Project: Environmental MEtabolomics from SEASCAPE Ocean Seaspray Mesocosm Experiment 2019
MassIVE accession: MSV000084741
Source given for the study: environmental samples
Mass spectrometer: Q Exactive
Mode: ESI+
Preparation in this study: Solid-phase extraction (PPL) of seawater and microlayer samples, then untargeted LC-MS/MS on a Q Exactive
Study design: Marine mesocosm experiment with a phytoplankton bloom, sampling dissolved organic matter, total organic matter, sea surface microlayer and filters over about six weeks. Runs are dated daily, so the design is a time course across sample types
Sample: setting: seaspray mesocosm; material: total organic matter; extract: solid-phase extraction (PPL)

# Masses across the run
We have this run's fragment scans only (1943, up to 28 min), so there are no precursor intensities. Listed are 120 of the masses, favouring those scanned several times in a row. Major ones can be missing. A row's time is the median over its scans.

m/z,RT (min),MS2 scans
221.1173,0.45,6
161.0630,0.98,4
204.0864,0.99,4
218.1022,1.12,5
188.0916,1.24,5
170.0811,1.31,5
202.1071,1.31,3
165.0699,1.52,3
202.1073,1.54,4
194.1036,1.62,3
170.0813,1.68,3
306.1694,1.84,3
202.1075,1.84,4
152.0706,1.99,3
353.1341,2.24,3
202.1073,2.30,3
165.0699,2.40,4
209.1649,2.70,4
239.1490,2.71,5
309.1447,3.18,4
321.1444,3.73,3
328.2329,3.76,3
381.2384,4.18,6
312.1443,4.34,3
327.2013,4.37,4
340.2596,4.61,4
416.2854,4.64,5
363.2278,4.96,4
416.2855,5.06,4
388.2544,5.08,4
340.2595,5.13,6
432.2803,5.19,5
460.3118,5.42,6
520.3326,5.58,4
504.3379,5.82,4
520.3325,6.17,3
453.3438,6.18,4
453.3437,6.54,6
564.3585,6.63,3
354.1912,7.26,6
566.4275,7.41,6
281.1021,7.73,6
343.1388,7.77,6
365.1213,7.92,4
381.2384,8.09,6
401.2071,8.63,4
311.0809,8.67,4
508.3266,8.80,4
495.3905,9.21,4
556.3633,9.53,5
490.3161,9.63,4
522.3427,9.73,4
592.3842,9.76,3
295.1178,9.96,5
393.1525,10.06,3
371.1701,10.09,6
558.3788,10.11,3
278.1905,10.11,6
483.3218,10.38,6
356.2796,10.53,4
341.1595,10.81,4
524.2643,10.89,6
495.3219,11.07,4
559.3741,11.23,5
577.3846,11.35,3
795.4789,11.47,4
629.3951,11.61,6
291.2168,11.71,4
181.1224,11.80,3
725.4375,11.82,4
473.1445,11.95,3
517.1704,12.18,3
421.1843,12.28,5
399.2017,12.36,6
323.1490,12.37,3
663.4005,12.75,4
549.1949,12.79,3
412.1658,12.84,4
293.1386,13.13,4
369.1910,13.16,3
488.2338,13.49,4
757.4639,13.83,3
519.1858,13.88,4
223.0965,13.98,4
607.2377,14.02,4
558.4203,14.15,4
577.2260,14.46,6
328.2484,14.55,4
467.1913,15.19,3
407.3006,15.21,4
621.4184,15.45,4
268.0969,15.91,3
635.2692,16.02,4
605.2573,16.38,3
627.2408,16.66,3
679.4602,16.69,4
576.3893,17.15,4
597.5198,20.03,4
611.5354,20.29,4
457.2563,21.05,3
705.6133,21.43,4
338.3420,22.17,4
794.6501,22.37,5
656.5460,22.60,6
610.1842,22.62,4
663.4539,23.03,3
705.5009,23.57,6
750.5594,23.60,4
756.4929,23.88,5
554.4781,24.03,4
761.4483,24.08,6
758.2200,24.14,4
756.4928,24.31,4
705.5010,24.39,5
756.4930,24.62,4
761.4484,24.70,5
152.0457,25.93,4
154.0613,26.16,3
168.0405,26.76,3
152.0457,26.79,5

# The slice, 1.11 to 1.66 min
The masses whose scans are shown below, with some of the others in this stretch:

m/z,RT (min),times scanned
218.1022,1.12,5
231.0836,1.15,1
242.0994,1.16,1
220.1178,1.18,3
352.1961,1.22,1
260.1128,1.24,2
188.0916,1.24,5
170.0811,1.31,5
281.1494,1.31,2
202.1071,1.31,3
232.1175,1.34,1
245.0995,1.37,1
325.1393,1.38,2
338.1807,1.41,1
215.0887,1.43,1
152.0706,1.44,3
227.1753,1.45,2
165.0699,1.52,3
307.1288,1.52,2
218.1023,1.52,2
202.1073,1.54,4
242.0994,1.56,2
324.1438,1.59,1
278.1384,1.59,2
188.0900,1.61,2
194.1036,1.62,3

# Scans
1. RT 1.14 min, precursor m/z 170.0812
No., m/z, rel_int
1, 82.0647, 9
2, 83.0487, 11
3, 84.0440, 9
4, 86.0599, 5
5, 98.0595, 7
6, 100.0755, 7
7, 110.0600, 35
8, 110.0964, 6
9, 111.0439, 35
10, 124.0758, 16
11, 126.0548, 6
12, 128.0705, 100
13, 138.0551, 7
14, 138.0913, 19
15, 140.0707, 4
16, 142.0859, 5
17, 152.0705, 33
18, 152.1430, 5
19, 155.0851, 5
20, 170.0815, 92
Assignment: Ion formula C8H12NO3+; adduct and structure open.
Peak assignments:
- 170.0815 C8H12NO3+ (precursor)
- 152.0705 C8H10NO2+
- 142.0859 C7H12NO2+
- 140.0707 C7H10NO2+
- 138.0551 C7H8NO2+
- 128.0705 C6H10NO2+
- 126.0548 C6H8NO2+
- 124.0758 C7H10NO+
- 111.0439 C6H7O2+
- 110.0600 C6H8NO+
- 100.0755 C5H10NO+
- 98.0595 C5H8NO+
- 86.0599 C4H8NO+
- 84.0440 C4H6NO+
- 83.0487 C5H7O+
- 82.0647 C5H8N+

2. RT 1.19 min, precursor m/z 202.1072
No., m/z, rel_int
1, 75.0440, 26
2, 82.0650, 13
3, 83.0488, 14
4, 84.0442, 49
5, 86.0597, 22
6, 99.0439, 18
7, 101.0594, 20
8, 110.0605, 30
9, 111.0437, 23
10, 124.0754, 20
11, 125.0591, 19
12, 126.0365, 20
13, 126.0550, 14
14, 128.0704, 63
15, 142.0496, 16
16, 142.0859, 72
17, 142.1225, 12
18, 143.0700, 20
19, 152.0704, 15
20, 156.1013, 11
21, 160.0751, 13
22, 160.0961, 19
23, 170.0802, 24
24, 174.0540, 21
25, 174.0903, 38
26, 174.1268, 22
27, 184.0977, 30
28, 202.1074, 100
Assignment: Ion formula C9H16NO4+; adduct and structure open.
Peak assignments:
- 202.1074 C9H16NO4+ (precursor)
- 184.0977 C9H14NO3+
- 170.0802 C8H12NO3+
- 160.0961 C7H14NO3+
- 156.1013 C8H14NO2+
- 152.0704 C8H10NO2+
- 143.0700 C7H11O3+
- 142.0859 C7H12NO2+
- 142.0496 C6H8NO3+
- 128.0704 C6H10NO2+
- 126.0550 C6H8NO2+
- 125.0591 C7H9O2+
- 124.0754 C7H10NO+
- 111.0437 C6H7O2+
- 110.0605 C6H8NO+
- 101.0594 C5H9O2+
- 99.0439 C5H7O2+
- 86.0597 C4H8NO+
- 84.0442 C4H6NO+
- 83.0488 C5H7O+
- 82.0650 C5H8N+
- 75.0440 C3H7O2+

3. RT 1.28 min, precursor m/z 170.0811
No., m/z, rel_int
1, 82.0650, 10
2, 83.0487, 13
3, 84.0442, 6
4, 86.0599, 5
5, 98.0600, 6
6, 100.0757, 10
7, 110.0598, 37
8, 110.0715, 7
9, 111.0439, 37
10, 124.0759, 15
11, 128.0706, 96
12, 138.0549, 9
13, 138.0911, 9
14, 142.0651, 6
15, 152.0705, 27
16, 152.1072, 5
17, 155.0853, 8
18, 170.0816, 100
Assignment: Ion formula C8H12NO3+; adduct and structure open.
Peak assignments:
- 170.0816 C8H12NO3+ (precursor)
- 152.0705 C8H10NO2+
- 138.0549 C7H8NO2+
- 128.0706 C6H10NO2+
- 124.0759 C7H10NO+
- 111.0439 C6H7O2+
- 110.0598 C6H8NO+
- 100.0757 C5H10NO+
- 98.0600 C5H8NO+
- 86.0599 C4H8NO+
- 84.0442 C4H6NO+
- 83.0487 C5H7O+
- 82.0650 C5H8N+

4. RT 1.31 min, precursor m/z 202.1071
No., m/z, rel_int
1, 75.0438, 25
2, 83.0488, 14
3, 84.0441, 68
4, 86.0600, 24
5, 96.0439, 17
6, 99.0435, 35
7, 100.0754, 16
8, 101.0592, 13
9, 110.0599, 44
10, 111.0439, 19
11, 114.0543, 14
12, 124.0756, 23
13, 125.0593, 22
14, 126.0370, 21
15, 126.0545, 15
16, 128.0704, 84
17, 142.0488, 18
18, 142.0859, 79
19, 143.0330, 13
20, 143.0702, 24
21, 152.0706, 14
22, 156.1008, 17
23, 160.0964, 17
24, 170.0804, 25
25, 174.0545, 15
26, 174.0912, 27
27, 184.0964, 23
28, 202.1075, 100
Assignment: Ion formula C9H16NO4+; adduct and structure open.
Peak assignments:
- 202.1075 C9H16NO4+ (precursor)
- 184.0964 C9H14NO3+
- 170.0804 C8H12NO3+
- 160.0964 C7H14NO3+
- 152.0706 C8H10NO2+
- 143.0702 C7H11O3+
- 143.0330 C6H7O4+
- 142.0859 C7H12NO2+
- 128.0704 C6H10NO2+
- 126.0545 C6H8NO2+
- 125.0593 C7H9O2+
- 124.0756 C7H10NO+
- 114.0543 C5H8NO2+
- 111.0439 C6H7O2+
- 110.0599 C6H8NO+
- 101.0592 C5H9O2+
- 100.0754 C5H10NO+
- 99.0435 C5H7O2+
- 96.0439 C5H6NO+
- 86.0600 C4H8NO+
- 84.0441 C4H6NO+
- 83.0488 C5H7O+
- 75.0438 C3H7O2+

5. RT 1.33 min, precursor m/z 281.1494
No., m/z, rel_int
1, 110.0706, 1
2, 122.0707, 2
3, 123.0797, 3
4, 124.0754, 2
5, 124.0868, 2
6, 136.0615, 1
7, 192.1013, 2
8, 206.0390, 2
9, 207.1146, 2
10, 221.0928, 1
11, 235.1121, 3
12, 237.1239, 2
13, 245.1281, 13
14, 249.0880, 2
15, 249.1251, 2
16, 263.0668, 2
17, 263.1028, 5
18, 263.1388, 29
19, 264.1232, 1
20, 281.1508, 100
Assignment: Ion formula probably C14H21N2O4+.
Peak assignments:
- 281.1508 C14H21N2O4+ (precursor)
- 264.1232 C14H18NO4+
- 263.1388 C14H19N2O3+
- 245.1281 C14H17N2O2+
- 237.1239 C12H17N2O3+
- 221.0928 C11H13N2O3+
- 192.1013 C11H14NO2+
- 124.0754 C7H10NO+
- 123.0797 C8H11O+

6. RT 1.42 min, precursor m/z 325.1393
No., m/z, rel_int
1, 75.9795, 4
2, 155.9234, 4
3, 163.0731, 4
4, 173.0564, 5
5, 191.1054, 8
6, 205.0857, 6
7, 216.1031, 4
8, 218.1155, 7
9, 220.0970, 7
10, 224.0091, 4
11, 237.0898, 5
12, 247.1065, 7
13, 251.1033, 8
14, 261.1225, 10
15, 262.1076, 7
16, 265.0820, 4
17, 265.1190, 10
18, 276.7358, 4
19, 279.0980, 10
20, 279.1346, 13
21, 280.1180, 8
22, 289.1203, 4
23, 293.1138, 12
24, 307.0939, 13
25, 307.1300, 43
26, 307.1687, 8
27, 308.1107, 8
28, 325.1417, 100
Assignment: Precursor loses CH4O to 293.1138, CH2O2 to 279.1346, C2H6O to 279.0980, C2H4O2 to 265.1190. No formula scored well. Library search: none.

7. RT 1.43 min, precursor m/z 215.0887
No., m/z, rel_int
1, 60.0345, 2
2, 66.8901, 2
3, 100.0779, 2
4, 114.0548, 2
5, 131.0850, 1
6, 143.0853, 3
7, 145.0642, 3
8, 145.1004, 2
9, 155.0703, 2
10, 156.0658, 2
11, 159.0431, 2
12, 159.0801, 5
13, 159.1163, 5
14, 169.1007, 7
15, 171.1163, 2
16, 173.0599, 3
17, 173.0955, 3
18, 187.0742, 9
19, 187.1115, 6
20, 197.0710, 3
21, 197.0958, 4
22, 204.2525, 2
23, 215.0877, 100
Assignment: Probably not a sample metabolite as such: calcium adduct ion, CaC8H19N2S+.

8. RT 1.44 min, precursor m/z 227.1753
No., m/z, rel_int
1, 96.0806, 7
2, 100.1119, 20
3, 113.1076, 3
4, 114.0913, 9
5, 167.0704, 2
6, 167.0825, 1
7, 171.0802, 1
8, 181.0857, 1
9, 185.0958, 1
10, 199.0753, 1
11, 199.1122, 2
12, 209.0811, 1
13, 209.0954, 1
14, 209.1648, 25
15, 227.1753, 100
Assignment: Likely formula C12H22N2O2 ([M+H]+, ion C12H23N2O2+).
Peak assignments:
- 227.1753 C12H23N2O2+ (precursor)
- 209.1648 C12H21N2O+
- 114.0913 C6H12NO+
- 113.1076 C6H13N2+
- 100.1119 C6H14N+
- 96.0806 C6H10N+
Structure candidates for C12H22N2O2 [M+H]+, most likely first:
- 1,8-diazacyclotetradeca-7,14-diene-7,14-diol, OC1=NCCCCCC(O)=NCCCCC1, p=42%
- 1,8-diazacyclotetradecane-2,7-dione, O=C1CCCCC(=O)NCCCCCCN1, p=11%
- 6-(3,4,5,6-tetrahydro-2H-azepin-7-ylamino)hexanoic acid, O=C(O)CCCCCNC1=NCCCCC1, p=6%
- not listed, p=41%

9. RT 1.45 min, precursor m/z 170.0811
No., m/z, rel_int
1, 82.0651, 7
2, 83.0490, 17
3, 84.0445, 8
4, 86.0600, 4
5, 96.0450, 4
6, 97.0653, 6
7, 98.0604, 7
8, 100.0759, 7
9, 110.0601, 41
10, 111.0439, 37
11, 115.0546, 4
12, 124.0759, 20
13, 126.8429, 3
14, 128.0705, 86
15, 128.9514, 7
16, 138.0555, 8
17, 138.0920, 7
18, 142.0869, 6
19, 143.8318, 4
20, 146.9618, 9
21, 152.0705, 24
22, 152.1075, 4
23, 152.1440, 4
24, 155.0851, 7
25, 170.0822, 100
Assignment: Ion formula C8H12NO3+; adduct and structure open.
Peak assignments:
- 170.0822 C8H12NO3+ (precursor)
- 152.0705 C8H10NO2+
- 142.0869 C7H12NO2+
- 138.0555 C7H8NO2+
- 128.0705 C6H10NO2+
- 124.0759 C7H10NO+
- 111.0439 C6H7O2+
- 110.0601 C6H8NO+
- 100.0759 C5H10NO+
- 98.0604 C5H8NO+
- 97.0653 C6H9O+
- 96.0450 C5H6NO+
- 86.0600 C4H8NO+
- 84.0445 C4H6NO+
- 83.0490 C5H7O+
- 82.0651 C5H8N+

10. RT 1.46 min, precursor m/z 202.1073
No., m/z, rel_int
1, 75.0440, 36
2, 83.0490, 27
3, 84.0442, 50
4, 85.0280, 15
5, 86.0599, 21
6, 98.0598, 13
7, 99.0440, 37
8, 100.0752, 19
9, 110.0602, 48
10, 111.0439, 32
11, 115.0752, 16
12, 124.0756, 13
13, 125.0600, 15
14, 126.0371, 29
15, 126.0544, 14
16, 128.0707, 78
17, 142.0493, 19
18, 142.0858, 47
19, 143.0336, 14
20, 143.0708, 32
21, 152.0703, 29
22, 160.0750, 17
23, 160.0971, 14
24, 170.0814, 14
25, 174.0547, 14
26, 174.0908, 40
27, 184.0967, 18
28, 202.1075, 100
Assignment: Ion formula C9H16NO4+; adduct and structure open.
Peak assignments:
- 202.1075 C9H16NO4+ (precursor)
- 184.0967 C9H14NO3+
- 170.0814 C8H12NO3+
- 160.0971 C7H14NO3+
- 152.0703 C8H10NO2+
- 143.0708 C7H11O3+
- 143.0336 C6H7O4+
- 142.0858 C7H12NO2+
- 142.0493 C6H8NO3+
- 128.0707 C6H10NO2+
- 126.0544 C6H8NO2+
- 125.0600 C7H9O2+
- 124.0756 C7H10NO+
- 115.0752 C6H11O2+
- 111.0439 C6H7O2+
- 110.0602 C6H8NO+
- 100.0752 C5H10NO+
- 99.0440 C5H7O2+
- 98.0598 C5H8NO+
- 86.0599 C4H8NO+
- 85.0280 C4H5O2+
- 84.0442 C4H6NO+
- 83.0490 C5H7O+
- 75.0440 C3H7O2+

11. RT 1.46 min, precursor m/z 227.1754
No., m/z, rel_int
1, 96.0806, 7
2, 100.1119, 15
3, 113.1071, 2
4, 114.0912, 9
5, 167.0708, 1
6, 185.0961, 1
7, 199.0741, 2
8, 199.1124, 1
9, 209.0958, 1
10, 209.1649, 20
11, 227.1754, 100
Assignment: Ion formula C12H23N2O2+; adduct and structure open.
Peak assignments:
- 227.1754 C12H23N2O2+ (precursor)
- 209.1649 C12H21N2O+
- 114.0912 C6H12NO+
- 113.1071 C6H13N2+
- 100.1119 C6H14N+
- 96.0806 C6H10N+

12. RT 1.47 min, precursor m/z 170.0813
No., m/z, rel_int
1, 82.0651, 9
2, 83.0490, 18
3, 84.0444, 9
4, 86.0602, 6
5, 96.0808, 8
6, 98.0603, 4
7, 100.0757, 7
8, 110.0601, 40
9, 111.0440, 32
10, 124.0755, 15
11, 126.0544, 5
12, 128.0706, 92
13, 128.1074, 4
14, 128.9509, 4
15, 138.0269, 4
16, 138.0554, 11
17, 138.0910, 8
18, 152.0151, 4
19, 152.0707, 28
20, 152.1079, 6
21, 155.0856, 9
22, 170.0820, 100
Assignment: Ion formula C8H12NO3+; adduct and structure open.
Peak assignments:
- 170.0820 C8H12NO3+ (precursor)
- 152.0707 C8H10NO2+
- 138.0554 C7H8NO2+
- 128.0706 C6H10NO2+
- 126.0544 C6H8NO2+
- 124.0755 C7H10NO+
- 111.0440 C6H7O2+
- 110.0601 C6H8NO+
- 100.0757 C5H10NO+
- 98.0603 C5H8NO+
- 96.0808 C6H10N+
- 86.0602 C4H8NO+
- 84.0444 C4H6NO+
- 83.0490 C5H7O+
- 82.0651 C5H8N+

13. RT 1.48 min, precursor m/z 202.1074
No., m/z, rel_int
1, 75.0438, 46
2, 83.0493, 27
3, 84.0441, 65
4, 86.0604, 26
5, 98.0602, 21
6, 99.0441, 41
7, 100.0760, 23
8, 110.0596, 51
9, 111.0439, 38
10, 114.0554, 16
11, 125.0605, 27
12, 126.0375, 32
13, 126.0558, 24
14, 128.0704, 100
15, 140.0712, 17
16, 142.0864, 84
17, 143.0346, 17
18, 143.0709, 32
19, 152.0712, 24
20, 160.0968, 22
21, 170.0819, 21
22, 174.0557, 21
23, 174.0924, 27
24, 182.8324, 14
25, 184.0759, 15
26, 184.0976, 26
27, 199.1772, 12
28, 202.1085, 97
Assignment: Ion formula C9H16NO4+; adduct and structure open.
Peak assignments:
- 202.1085 C9H16NO4+ (precursor)
- 184.0976 C9H14NO3+
- 170.0819 C8H12NO3+
- 160.0968 C7H14NO3+
- 152.0712 C8H10NO2+
- 143.0709 C7H11O3+
- 143.0346 C6H7O4+
- 142.0864 C7H12NO2+
- 140.0712 C7H10NO2+
- 128.0704 C6H10NO2+
- 126.0558 C6H8NO2+
- 125.0605 C7H9O2+
- 114.0554 C5H8NO2+
- 111.0439 C6H7O2+
- 110.0596 C6H8NO+
- 100.0760 C5H10NO+
- 99.0441 C5H7O2+
- 98.0602 C5H8NO+
- 86.0604 C4H8NO+
- 84.0441 C4H6NO+
- 83.0493 C5H7O+
- 75.0438 C3H7O2+

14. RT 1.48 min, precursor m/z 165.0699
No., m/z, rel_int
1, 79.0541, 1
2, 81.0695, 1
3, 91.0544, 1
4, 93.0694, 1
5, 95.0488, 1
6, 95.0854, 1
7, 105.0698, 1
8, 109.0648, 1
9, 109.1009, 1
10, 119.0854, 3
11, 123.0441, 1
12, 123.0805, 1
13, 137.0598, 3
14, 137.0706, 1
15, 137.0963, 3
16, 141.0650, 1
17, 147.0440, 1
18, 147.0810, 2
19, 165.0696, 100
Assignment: No formula scored well. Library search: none.

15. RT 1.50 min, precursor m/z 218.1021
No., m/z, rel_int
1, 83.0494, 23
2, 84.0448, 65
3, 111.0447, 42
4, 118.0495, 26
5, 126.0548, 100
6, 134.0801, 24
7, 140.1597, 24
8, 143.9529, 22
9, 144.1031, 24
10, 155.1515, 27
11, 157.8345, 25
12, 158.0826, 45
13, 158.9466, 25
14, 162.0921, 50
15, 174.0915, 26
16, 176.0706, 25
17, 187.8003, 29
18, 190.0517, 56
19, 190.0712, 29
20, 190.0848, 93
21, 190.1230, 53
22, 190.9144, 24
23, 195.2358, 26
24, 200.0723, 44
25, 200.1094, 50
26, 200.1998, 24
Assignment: Ion formula probably C9H16NO5+.

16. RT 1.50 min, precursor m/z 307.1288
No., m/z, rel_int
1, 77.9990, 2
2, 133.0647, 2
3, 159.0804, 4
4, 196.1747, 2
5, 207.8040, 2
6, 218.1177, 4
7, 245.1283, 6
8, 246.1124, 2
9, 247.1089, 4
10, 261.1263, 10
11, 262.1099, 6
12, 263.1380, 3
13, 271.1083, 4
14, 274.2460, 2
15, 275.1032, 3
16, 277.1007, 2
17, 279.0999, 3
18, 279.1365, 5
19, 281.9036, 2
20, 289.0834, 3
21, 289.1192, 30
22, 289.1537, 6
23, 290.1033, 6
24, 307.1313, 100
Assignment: Precursor loses NH3 to 290.1033, H2O to 289.1192, CH4O to 275.1032, 2 H2O to 271.1083. No formula scored well. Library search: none.

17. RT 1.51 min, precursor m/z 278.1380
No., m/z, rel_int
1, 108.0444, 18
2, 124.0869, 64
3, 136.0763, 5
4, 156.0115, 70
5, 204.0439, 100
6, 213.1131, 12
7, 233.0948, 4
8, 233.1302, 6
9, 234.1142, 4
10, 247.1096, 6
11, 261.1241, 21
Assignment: By mass alone: 124.0869 C6H10N3+, 108.0444 C6H6NO+. No formula scored well. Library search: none.

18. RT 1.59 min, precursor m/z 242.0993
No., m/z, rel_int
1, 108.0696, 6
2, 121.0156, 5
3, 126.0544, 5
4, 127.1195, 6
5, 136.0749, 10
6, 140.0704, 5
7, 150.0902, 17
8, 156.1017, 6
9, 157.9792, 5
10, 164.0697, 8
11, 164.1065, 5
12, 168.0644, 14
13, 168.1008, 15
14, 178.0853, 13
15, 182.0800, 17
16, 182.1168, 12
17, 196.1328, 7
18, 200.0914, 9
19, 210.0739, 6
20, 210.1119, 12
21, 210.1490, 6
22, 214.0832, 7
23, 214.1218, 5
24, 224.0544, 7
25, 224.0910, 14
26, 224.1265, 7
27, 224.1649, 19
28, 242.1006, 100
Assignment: Precursor loses CH4O to 210.0739. By mass alone: 156.1017 C8H14NO2+. No formula scored well. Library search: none.

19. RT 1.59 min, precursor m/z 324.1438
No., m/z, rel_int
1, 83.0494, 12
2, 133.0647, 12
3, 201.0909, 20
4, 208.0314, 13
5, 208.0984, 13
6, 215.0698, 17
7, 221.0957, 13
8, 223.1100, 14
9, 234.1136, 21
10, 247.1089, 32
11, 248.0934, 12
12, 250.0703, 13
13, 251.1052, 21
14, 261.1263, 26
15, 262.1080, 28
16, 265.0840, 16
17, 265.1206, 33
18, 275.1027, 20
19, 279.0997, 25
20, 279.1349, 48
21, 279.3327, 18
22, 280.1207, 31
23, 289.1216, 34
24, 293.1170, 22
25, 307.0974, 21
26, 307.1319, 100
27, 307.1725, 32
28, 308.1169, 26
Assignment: Ion formula probably C16H22NO6+. The call may need more than this one scan. Much of the strong signal is not assigned to this ion.

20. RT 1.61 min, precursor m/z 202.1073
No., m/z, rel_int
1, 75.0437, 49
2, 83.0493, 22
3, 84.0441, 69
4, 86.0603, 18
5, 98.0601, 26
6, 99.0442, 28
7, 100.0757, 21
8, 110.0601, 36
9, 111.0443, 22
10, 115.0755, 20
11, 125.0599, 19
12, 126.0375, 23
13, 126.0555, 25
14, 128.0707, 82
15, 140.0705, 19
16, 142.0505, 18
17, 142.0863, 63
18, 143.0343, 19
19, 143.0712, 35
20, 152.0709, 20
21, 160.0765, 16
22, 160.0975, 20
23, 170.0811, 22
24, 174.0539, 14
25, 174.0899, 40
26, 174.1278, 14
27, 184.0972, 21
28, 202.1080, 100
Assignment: Ion formula C9H16NO4+; adduct and structure open.
Peak assignments:
- 202.1080 C9H16NO4+ (precursor)
- 184.0972 C9H14NO3+
- 170.0811 C8H12NO3+
- 160.0975 C7H14NO3+
- 152.0709 C8H10NO2+
- 143.0712 C7H11O3+
- 143.0343 C6H7O4+
- 142.0863 C7H12NO2+
- 142.0505 C6H8NO3+
- 140.0705 C7H10NO2+
- 128.0707 C6H10NO2+
- 126.0555 C6H8NO2+
- 125.0599 C7H9O2+
- 115.0755 C6H11O2+
- 111.0443 C6H7O2+
- 110.0601 C6H8NO+
- 100.0757 C5H10NO+
- 99.0442 C5H7O2+
- 98.0601 C5H8NO+
- 86.0603 C4H8NO+
- 84.0441 C4H6NO+
- 83.0493 C5H7O+
- 75.0437 C3H7O2+

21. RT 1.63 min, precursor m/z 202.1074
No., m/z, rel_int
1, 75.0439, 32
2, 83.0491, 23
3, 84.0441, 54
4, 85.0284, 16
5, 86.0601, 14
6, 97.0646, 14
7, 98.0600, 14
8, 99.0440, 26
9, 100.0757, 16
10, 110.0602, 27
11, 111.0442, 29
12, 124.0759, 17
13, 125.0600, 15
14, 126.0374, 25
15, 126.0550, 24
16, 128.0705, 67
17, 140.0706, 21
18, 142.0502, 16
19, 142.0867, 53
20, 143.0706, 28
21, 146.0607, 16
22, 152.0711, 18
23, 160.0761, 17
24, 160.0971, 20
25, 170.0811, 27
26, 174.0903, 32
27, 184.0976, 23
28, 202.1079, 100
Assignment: Ion formula C9H16NO4+; adduct and structure open.
Peak assignments:
- 202.1079 C9H16NO4+ (precursor)
- 184.0976 C9H14NO3+
- 170.0811 C8H12NO3+
- 160.0971 C7H14NO3+
- 152.0711 C8H10NO2+
- 143.0706 C7H11O3+
- 142.0867 C7H12NO2+
- 142.0502 C6H8NO3+
- 140.0706 C7H10NO2+
- 128.0705 C6H10NO2+
- 126.0550 C6H8NO2+
- 125.0600 C7H9O2+
- 124.0759 C7H10NO+
- 111.0442 C6H7O2+
- 110.0602 C6H8NO+
- 100.0757 C5H10NO+
- 99.0440 C5H7O2+
- 98.0600 C5H8NO+
- 97.0646 C6H9O+
- 86.0601 C4H8NO+
- 85.0284 C4H5O2+
- 84.0441 C4H6NO+
- 83.0491 C5H7O+
- 75.0439 C3H7O2+

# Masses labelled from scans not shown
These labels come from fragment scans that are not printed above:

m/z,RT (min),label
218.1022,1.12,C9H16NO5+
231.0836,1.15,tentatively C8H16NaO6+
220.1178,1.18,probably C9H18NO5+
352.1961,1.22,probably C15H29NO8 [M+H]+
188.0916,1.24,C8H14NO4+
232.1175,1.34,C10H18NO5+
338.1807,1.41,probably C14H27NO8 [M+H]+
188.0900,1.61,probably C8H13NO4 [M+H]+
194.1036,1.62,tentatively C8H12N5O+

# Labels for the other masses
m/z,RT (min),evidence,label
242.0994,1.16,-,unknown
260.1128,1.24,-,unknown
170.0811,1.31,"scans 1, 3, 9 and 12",C8H12NO3+
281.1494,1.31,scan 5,tentatively C14H21N2O4+
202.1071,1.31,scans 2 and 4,C9H16NO4+
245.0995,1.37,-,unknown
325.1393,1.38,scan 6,unknown
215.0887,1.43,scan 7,probably a calcium adduct ion
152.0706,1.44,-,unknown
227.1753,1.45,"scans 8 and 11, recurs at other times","probably C12H22N2O2 [M+H]+ (perhaps background, or a peak's tail)"
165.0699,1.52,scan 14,unknown
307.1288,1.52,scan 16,unknown
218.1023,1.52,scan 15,tentatively C9H16NO5+
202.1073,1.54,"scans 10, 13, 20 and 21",C9H16NO4+
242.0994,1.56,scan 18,unknown
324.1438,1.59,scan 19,tentatively C16H22NO6+ (the spectrum may be mixed)
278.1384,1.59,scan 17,unknown